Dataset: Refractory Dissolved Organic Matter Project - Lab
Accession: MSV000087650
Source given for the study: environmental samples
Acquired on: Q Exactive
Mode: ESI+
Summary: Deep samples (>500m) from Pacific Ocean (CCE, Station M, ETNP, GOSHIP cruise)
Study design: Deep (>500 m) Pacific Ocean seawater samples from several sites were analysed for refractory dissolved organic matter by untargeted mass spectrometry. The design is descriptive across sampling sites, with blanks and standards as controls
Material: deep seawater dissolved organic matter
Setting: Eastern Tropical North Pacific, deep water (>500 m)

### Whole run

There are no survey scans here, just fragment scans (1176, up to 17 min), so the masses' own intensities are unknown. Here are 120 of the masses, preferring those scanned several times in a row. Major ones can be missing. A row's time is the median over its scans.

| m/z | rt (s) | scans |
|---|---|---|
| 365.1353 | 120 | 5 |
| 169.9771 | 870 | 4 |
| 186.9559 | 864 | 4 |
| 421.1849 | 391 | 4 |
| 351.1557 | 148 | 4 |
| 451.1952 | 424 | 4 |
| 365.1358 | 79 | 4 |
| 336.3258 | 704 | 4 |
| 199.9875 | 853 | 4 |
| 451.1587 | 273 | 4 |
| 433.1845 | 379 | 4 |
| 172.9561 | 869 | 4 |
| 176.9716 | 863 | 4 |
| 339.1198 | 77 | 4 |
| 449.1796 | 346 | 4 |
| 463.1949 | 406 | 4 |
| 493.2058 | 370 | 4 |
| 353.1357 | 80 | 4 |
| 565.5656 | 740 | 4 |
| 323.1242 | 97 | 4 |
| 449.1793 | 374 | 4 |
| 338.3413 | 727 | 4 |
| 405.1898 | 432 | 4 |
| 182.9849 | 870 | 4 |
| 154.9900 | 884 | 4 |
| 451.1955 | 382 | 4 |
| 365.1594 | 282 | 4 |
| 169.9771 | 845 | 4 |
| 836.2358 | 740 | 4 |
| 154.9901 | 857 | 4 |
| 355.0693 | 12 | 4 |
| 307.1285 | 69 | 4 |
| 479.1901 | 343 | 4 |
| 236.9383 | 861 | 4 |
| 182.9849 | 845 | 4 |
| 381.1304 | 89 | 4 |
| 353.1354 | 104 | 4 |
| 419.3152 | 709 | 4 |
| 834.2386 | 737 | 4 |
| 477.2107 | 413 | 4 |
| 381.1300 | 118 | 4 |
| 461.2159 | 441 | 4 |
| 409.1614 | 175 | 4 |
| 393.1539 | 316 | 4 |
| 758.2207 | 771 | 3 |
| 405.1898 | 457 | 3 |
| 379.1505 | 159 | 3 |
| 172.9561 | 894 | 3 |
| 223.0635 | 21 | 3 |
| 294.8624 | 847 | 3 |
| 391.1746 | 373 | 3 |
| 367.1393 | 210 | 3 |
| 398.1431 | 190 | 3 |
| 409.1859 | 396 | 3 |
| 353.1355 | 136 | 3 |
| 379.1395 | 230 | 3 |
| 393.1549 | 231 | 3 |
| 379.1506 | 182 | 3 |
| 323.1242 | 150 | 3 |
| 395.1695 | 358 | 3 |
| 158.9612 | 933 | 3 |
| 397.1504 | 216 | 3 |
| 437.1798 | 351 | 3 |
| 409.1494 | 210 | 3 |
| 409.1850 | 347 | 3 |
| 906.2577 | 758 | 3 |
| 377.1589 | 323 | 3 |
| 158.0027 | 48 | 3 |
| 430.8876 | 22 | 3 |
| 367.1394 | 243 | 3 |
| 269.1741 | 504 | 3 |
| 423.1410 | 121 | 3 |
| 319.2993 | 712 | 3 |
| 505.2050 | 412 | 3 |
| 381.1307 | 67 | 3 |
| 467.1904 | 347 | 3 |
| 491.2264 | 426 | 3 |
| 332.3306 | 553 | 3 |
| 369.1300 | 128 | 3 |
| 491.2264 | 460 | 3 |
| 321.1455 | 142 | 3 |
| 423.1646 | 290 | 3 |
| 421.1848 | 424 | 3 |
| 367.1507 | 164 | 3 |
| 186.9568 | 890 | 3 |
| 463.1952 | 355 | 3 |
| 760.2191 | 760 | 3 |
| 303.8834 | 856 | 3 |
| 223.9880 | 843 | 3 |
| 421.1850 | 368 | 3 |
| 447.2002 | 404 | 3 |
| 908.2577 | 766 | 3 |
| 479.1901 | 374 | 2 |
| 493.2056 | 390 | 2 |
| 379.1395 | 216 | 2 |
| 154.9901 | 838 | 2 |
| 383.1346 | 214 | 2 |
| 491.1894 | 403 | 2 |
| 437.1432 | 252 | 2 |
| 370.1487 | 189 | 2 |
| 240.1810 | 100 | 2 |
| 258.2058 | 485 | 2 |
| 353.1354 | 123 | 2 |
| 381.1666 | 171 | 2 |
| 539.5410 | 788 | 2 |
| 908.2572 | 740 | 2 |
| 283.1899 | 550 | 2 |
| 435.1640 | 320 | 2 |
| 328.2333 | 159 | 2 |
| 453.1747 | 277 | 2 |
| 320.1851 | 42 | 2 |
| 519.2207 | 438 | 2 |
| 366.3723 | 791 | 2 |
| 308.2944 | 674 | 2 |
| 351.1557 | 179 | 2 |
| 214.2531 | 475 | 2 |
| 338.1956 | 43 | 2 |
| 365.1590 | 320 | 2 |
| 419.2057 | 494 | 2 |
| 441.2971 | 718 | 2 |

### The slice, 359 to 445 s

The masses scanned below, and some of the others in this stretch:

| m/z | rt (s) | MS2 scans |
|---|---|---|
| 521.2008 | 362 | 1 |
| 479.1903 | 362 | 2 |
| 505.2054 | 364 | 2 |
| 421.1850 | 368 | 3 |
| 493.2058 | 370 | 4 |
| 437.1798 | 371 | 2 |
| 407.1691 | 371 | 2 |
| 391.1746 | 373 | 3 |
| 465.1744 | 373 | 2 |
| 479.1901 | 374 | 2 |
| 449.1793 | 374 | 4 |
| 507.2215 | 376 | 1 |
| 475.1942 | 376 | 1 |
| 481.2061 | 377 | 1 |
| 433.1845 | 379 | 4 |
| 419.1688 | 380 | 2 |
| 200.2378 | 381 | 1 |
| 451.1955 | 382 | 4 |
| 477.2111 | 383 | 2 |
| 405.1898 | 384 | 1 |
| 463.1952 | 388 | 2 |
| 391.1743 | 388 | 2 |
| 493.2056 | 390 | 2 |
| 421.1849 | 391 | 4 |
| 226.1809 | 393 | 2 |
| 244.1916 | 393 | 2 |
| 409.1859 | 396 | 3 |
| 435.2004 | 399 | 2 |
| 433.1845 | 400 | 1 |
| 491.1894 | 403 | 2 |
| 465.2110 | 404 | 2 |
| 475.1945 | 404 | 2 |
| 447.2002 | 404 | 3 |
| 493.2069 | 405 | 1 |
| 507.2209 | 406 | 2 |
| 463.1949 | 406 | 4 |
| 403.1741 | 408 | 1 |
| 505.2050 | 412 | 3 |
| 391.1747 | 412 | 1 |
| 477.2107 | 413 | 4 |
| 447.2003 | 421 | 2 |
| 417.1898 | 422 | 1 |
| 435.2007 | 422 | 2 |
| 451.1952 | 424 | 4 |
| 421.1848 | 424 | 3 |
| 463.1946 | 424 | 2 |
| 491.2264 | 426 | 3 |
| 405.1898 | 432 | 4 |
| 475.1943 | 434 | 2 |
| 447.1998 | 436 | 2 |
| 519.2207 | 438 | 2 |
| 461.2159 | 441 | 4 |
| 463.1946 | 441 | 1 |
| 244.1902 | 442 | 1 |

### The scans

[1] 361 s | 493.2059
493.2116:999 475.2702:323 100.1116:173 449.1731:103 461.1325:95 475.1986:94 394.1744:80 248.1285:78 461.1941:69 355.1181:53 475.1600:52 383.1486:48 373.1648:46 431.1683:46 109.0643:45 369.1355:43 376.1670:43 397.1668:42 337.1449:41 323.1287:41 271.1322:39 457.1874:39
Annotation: Low-mass fragments fit 109.0643 C7H9O+, 100.1116 C6H14N+.

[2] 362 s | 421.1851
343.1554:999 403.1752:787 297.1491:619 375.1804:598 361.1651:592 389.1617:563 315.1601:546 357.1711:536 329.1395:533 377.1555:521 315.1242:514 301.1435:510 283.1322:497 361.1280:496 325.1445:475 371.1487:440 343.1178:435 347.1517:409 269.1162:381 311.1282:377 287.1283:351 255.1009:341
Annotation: Mass differences fit H2O to 403.1752, CH2O2 to 375.1804. Formula candidates: C23H25N4O4+ 0.15.

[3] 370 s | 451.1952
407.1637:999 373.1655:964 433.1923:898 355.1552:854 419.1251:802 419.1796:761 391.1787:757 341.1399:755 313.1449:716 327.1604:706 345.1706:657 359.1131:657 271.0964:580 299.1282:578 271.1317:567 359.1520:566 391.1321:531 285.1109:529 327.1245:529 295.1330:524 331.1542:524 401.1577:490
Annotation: Tentative composition C23H31O9+. A better scan would help confirm this.

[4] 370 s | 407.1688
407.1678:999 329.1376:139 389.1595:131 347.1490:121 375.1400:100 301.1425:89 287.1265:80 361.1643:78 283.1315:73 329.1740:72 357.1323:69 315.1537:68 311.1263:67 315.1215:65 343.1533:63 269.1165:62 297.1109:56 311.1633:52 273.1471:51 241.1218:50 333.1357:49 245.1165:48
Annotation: The ion is C21H27O8+.
Assigned peaks: m/z 407.1678 precursor; m/z 389.1595 C21H25O7+ loss of H2O; m/z 361.1643 C20H25O6+ loss of CH2O2; m/z 357.1323 C20H21O6+; m/z 347.1490 C19H23O6+ loss of C2H4O2; m/z 343.1533 C20H23O5+ loss of CH2O2 + H2O; m/z 329.1740 C20H25O4+ loss of CH2O4; m/z 329.1376 C19H21O5+ loss of C2H6O3; m/z 315.1215 C18H19O5+ loss of C3H8O3; m/z 311.1633 C20H23O3+ loss of CH4O5; m/z 311.1263 C19H19O4+; m/z 301.1425 C18H21O4+; m/z 297.1109 C18H17O4+; m/z 287.1265 C17H19O4+; m/z 283.1315 C18H19O3+; m/z 273.1471 C17H21O3+; m/z 269.1165 C17H17O3+; m/z 245.1165 C15H17O3+; m/z 241.1218 C16H17O2+

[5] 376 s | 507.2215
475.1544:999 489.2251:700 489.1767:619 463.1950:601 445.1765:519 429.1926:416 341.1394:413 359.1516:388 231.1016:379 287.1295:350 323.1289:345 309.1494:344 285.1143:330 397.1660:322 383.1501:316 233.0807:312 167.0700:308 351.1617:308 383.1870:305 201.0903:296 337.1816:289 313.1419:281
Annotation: Tentative composition C26H35O10+. Another ion of the same compound would help confirm this.

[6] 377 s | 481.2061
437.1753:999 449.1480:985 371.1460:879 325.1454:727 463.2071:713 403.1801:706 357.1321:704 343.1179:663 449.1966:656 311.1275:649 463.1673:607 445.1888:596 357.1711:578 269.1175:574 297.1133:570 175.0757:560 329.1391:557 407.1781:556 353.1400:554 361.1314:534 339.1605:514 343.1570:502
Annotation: Tentative composition C24H33O10+. Another ion of the same compound would help confirm this.

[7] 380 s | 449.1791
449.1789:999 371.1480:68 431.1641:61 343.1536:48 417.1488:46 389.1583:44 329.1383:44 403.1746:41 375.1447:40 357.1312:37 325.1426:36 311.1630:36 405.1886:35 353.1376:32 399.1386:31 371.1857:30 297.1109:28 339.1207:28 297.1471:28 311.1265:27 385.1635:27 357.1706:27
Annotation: The ion is C23H29O9+. A better scan would help confirm this.
Assigned peaks: m/z 449.1789 precursor; m/z 405.1886 C22H29O7+ loss of CO2; m/z 403.1746 C22H27O7+ loss of CH2O2; m/z 389.1583 C21H25O7+ loss of C2H4O2; m/z 385.1635 C22H25O6+ loss of CH2O2 + H2O; m/z 371.1480 C21H23O6+ loss of C2H6O3; m/z 357.1312 C20H21O6+ loss of C3H8O3; m/z 353.1376 C21H21O5+; m/z 343.1536 C20H23O5+; m/z 339.1207 C20H19O5+; m/z 329.1383 C19H21O5+; m/z 325.1426 C20H21O4+; m/z 311.1630 C20H23O3+; m/z 311.1265 C19H19O4+; m/z 297.1471 C19H21O3+; m/z 297.1109 C18H17O4+
Structure candidates for C23H28O9 [M+H]+, most likely first: C=C(C)C1CC(OC(C)=O)C23OC2C(CC(C)(O)C=C2C=C(C=O)C(OC)(C1)O2)OC3=O, p=12%; none of these, p=88%

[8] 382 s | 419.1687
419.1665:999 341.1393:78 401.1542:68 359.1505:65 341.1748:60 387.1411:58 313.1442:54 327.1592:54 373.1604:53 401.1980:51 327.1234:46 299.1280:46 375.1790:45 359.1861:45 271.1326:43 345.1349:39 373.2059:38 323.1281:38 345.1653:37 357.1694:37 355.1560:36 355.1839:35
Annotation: Tentative composition C22H27O8+.

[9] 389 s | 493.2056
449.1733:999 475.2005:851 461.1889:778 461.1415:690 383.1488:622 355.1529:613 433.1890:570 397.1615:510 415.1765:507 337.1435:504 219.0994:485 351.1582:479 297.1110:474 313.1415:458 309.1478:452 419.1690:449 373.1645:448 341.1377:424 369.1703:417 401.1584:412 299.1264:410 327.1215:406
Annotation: Tentative composition C25H33O10+.
Assigned peaks: m/z 419.1690 C22H27O8+ loss of C3H6O2; m/z 401.1584 C22H25O7+ loss of C3H8O3; m/z 383.1488 C22H23O6+; m/z 373.1645 C21H25O6+; m/z 355.1529 C21H23O5+; m/z 351.1582 C22H23O4+; m/z 341.1377 C20H21O5+; m/z 327.1215 C19H19O5+; m/z 313.1415 C19H21O4+; m/z 309.1478 C20H21O3+; m/z 299.1264 C18H19O4+; m/z 297.1110 C18H17O4+

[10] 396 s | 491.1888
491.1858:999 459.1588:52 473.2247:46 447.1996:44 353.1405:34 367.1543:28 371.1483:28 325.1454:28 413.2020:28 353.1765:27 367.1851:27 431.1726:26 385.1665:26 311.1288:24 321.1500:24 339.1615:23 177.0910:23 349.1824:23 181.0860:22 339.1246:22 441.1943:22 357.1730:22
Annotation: Tentative composition C23H32NaO10+. A better scan would help confirm this.

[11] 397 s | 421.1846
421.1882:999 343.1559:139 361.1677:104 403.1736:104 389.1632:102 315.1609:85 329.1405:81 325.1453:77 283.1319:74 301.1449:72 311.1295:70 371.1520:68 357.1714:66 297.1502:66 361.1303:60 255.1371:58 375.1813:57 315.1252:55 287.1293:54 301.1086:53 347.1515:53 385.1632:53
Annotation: Mass differences fit H2O to 403.1736, 2 H2O to 385.1632.

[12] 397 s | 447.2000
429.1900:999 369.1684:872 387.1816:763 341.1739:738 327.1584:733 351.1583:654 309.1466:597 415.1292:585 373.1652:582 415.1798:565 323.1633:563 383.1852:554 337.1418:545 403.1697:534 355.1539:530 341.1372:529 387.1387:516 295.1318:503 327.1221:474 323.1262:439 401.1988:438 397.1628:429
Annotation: C24H31O8+; most likely C24H30O8 as [M+H]+. No structure assigned. A better scan would help confirm this.
Assigned peaks: m/z 429.1900 C24H29O7+ loss of H2O; m/z 397.1628 C23H25O6+; m/z 383.1852 C23H27O5+ loss of CH2O2 + H2O; m/z 369.1684 C22H25O5+ loss of C2H6O3; m/z 355.1539 C21H23O5+ loss of C3H8O3; m/z 351.1583 C22H23O4+; m/z 341.1739 C21H25O4+; m/z 341.1372 C20H21O5+; m/z 337.1418 C21H21O4+; m/z 327.1584 C20H23O4+; m/z 327.1221 C19H19O5+; m/z 323.1633 C21H23O3+; m/z 309.1466 C20H21O3+; m/z 295.1318 C19H19O3+
Structure candidates for C24H30O8 [M+H]+, most likely first: COC(=O)C1C(O)C2=CC(=O)CCC2(C)C23OC2CC2(C)C(CCC24CC(O)C(=O)O4)C13, p=31%; COC(=O)C1C(=O)C2CC(=O)CCC2(C)C23OC2CC2(C)C(CCC24CC(O)C(=O)O4)C13, p=3%; none of these, p=66%

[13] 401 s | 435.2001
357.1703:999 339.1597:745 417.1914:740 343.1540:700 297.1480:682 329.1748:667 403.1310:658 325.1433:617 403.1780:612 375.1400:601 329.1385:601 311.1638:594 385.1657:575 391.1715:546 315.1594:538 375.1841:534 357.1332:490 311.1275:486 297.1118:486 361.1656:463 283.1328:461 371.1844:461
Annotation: The ion is C23H31O8+. A better scan would help confirm this.

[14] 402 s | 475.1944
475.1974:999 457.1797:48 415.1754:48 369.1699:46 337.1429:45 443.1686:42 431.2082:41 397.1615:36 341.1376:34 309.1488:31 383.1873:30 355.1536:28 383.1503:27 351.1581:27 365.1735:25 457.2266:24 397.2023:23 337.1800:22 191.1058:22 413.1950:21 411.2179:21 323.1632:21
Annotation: Tentative composition C25H31O9+. A better scan would help confirm this.
Assigned peaks: m/z 475.1974 precursor; m/z 443.1686 C24H27O8+ loss of CH4O; m/z 415.1754 C23H27O7+ loss of C2H4O2; m/z 413.1950 C24H29O6+ loss of CH2O3; m/z 369.1699 C22H25O5+; m/z 365.1735 C23H25O4+; m/z 355.1536 C21H23O5+; m/z 351.1581 C22H23O4+; m/z 341.1376 C20H21O5+; m/z 337.1800 C22H25O3+; m/z 337.1429 C21H21O4+; m/z 323.1632 C21H23O3+; m/z 309.1488 C20H21O3+; m/z 191.1058 C12H15O2+

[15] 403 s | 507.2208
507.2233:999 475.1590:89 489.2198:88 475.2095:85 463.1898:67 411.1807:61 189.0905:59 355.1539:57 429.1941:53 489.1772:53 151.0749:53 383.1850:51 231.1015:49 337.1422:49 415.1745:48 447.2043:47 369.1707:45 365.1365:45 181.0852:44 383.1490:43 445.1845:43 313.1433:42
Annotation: Tentative composition C26H35O10+. Another ion of the same compound would help confirm this.
Assigned peaks: m/z 507.2233 precursor; m/z 445.1845 C24H29O8+ loss of C2H6O2; m/z 415.1745 C23H27O7+ loss of C3H8O3; m/z 383.1850 C23H27O5+; m/z 355.1539 C21H23O5+; m/z 313.1433 C19H21O4+; m/z 231.1015 C14H15O3+; m/z 189.0905 C12H13O2+; m/z 181.0852 C10H13O3+; m/z 151.0749 C9H11O2+

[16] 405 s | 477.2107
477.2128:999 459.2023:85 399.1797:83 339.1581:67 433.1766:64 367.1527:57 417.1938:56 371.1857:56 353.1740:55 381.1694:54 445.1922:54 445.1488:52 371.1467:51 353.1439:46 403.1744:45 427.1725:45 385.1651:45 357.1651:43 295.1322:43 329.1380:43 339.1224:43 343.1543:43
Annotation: The ion is C25H33O9+.
Assigned peaks: m/z 477.2128 precursor; m/z 427.1725 C24H27O7+; m/z 403.1744 C22H27O7+ loss of C3H6O2; m/z 399.1797 C23H27O6+ loss of C2H6O3; m/z 381.1694 C23H25O5+; m/z 371.1467 C21H23O6+; m/z 367.1527 C22H23O5+; m/z 353.1740 C22H25O4+; m/z 343.1543 C20H23O5+; m/z 339.1581 C21H23O4+; m/z 329.1380 C19H21O5+; m/z 295.1322 C19H19O3+

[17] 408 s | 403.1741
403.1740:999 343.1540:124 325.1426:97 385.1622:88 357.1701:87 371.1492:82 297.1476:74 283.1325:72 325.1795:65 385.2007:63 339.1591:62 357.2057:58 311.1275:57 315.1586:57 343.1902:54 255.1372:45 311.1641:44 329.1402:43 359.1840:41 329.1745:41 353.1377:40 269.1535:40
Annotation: The ion is C22H27O7+.
Assigned peaks: m/z 403.1740 precursor; m/z 385.1622 C22H25O6+ loss of H2O; m/z 371.1492 C21H23O6+ loss of CH4O; m/z 359.1840 C21H27O5+ loss of CO2; m/z 353.1377 C21H21O5+; m/z 343.1540 C20H23O5+ loss of C2H4O2; m/z 339.1591 C21H23O4+ loss of CH2O2 + H2O; m/z 329.1745 C20H25O4+ loss of C2H2O3; m/z 325.1795 C21H25O3+ loss of CH2O4; m/z 325.1426 C20H21O4+ loss of C2H6O3; m/z 315.1586 C19H23O4+ loss of C3H4O3; m/z 311.1641 C20H23O3+ loss of C2H4O4; m/z 311.1275 C19H19O4+ loss of C3H8O3; m/z 297.1476 C19H21O3+; m/z 283.1325 C18H19O3+; m/z 269.1535 C18H21O2+; m/z 255.1372 C17H19O2+

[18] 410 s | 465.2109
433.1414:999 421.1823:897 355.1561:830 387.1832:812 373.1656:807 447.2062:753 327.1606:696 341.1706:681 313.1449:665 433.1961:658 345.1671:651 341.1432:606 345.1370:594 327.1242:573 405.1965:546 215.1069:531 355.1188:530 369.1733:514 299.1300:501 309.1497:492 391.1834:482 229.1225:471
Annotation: Tentative composition C24H33O9+. A better scan would help confirm this.

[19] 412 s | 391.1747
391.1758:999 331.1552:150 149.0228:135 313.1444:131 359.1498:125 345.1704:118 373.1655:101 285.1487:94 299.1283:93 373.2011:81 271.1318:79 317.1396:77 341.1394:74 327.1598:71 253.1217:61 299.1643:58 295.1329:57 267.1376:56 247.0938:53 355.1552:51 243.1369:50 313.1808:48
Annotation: The ion is C21H27O7+. A better scan would help confirm this.

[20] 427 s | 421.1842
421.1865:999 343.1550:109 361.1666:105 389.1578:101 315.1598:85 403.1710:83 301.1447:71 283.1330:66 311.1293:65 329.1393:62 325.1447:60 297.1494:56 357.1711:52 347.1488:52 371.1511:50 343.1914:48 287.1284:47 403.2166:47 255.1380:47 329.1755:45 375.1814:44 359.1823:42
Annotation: The ion is C22H29O8+. A better scan would help confirm this.

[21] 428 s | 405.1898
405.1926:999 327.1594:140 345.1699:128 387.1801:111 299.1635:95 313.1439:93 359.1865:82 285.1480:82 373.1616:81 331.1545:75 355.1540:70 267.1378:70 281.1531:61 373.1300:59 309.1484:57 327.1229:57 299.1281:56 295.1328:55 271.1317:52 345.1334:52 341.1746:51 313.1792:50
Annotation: Mass differences fit CH2O2 + H2O to 341.1746. Formula candidates: C23H25N4O3+ 0.11.

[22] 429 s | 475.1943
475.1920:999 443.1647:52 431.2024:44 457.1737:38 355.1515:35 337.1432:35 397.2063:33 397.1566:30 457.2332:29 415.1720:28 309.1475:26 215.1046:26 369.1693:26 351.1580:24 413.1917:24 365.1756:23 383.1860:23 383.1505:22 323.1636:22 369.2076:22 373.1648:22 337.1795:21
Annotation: Tentative composition C25H31O9+. A better scan would help confirm this.
Assigned peaks: m/z 475.1920 precursor; m/z 373.1648 C21H25O6+; m/z 369.1693 C22H25O5+; m/z 355.1515 C21H23O5+; m/z 351.1580 C22H23O4+; m/z 337.1795 C22H25O3+; m/z 337.1432 C21H21O4+; m/z 323.1636 C21H23O3+; m/z 309.1475 C20H21O3+

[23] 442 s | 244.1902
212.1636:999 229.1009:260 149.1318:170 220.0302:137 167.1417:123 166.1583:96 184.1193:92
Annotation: C13H26NO3+; most likely C13H25NO3 as [M+H]+. No structure assigned.
Assigned peaks: m/z 212.1636 C12H22NO2+ loss of CH4O; m/z 167.1417 C11H19O+ loss of C2H7NO2; m/z 166.1583 C11H20N+ loss of C2H6O3; m/z 149.1318 C11H17+

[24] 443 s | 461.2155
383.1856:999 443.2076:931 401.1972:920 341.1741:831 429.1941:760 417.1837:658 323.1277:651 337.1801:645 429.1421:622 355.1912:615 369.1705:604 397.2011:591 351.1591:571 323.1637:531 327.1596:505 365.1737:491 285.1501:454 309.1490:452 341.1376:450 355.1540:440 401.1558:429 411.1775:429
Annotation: Tentative composition C25H33O8+.

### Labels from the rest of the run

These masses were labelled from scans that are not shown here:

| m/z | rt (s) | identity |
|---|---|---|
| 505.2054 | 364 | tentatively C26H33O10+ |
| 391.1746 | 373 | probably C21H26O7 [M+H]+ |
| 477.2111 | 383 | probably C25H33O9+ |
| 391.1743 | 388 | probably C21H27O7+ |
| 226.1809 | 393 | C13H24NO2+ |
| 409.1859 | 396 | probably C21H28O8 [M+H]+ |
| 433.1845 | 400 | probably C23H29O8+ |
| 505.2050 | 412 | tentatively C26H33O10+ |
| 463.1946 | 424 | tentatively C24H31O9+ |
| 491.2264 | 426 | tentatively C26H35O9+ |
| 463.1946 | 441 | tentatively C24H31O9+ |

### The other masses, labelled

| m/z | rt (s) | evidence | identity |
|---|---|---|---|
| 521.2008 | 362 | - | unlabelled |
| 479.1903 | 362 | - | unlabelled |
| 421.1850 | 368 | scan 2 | unlabelled |
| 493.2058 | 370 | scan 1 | unlabelled |
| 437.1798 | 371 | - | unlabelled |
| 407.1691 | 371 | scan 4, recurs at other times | C21H27O8+ (perhaps background, or a peak's tail) |
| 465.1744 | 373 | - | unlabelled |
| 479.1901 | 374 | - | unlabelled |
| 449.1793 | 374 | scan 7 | probably C23H29O9+ |
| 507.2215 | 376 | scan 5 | tentatively C26H35O10+ |
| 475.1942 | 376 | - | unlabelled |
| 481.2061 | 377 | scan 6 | tentatively C24H33O10+ |
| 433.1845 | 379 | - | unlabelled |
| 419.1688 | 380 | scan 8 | tentatively C22H27O8+ |
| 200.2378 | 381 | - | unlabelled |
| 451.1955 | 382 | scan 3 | tentatively C23H31O9+ |
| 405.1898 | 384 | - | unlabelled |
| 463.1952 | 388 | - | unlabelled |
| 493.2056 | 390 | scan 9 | tentatively C25H33O10+ |
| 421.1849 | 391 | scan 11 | unlabelled |
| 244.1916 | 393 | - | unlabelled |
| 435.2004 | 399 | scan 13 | probably C23H31O8+ |
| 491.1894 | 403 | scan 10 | tentatively C23H32NaO10+ |
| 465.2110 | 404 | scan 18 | tentatively C24H33O9+ |
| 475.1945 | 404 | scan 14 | tentatively C25H31O9+ |
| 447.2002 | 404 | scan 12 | probably C24H30O8 [M+H]+ |
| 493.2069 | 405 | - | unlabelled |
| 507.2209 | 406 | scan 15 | tentatively C26H35O10+ |
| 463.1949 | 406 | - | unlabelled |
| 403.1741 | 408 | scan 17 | C22H27O7+ |
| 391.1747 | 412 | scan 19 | probably C21H27O7+ |
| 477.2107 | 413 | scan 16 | C25H33O9+ |
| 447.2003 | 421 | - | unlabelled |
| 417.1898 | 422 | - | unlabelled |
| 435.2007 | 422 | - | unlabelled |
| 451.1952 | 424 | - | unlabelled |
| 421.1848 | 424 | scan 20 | probably C22H29O8+ |
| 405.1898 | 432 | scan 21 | unlabelled |
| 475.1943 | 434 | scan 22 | tentatively C25H31O9+ |
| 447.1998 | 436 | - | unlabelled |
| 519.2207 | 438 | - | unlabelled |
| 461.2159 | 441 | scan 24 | tentatively C25H33O8+ |
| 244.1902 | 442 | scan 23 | probably C13H25NO3 [M+H]+ |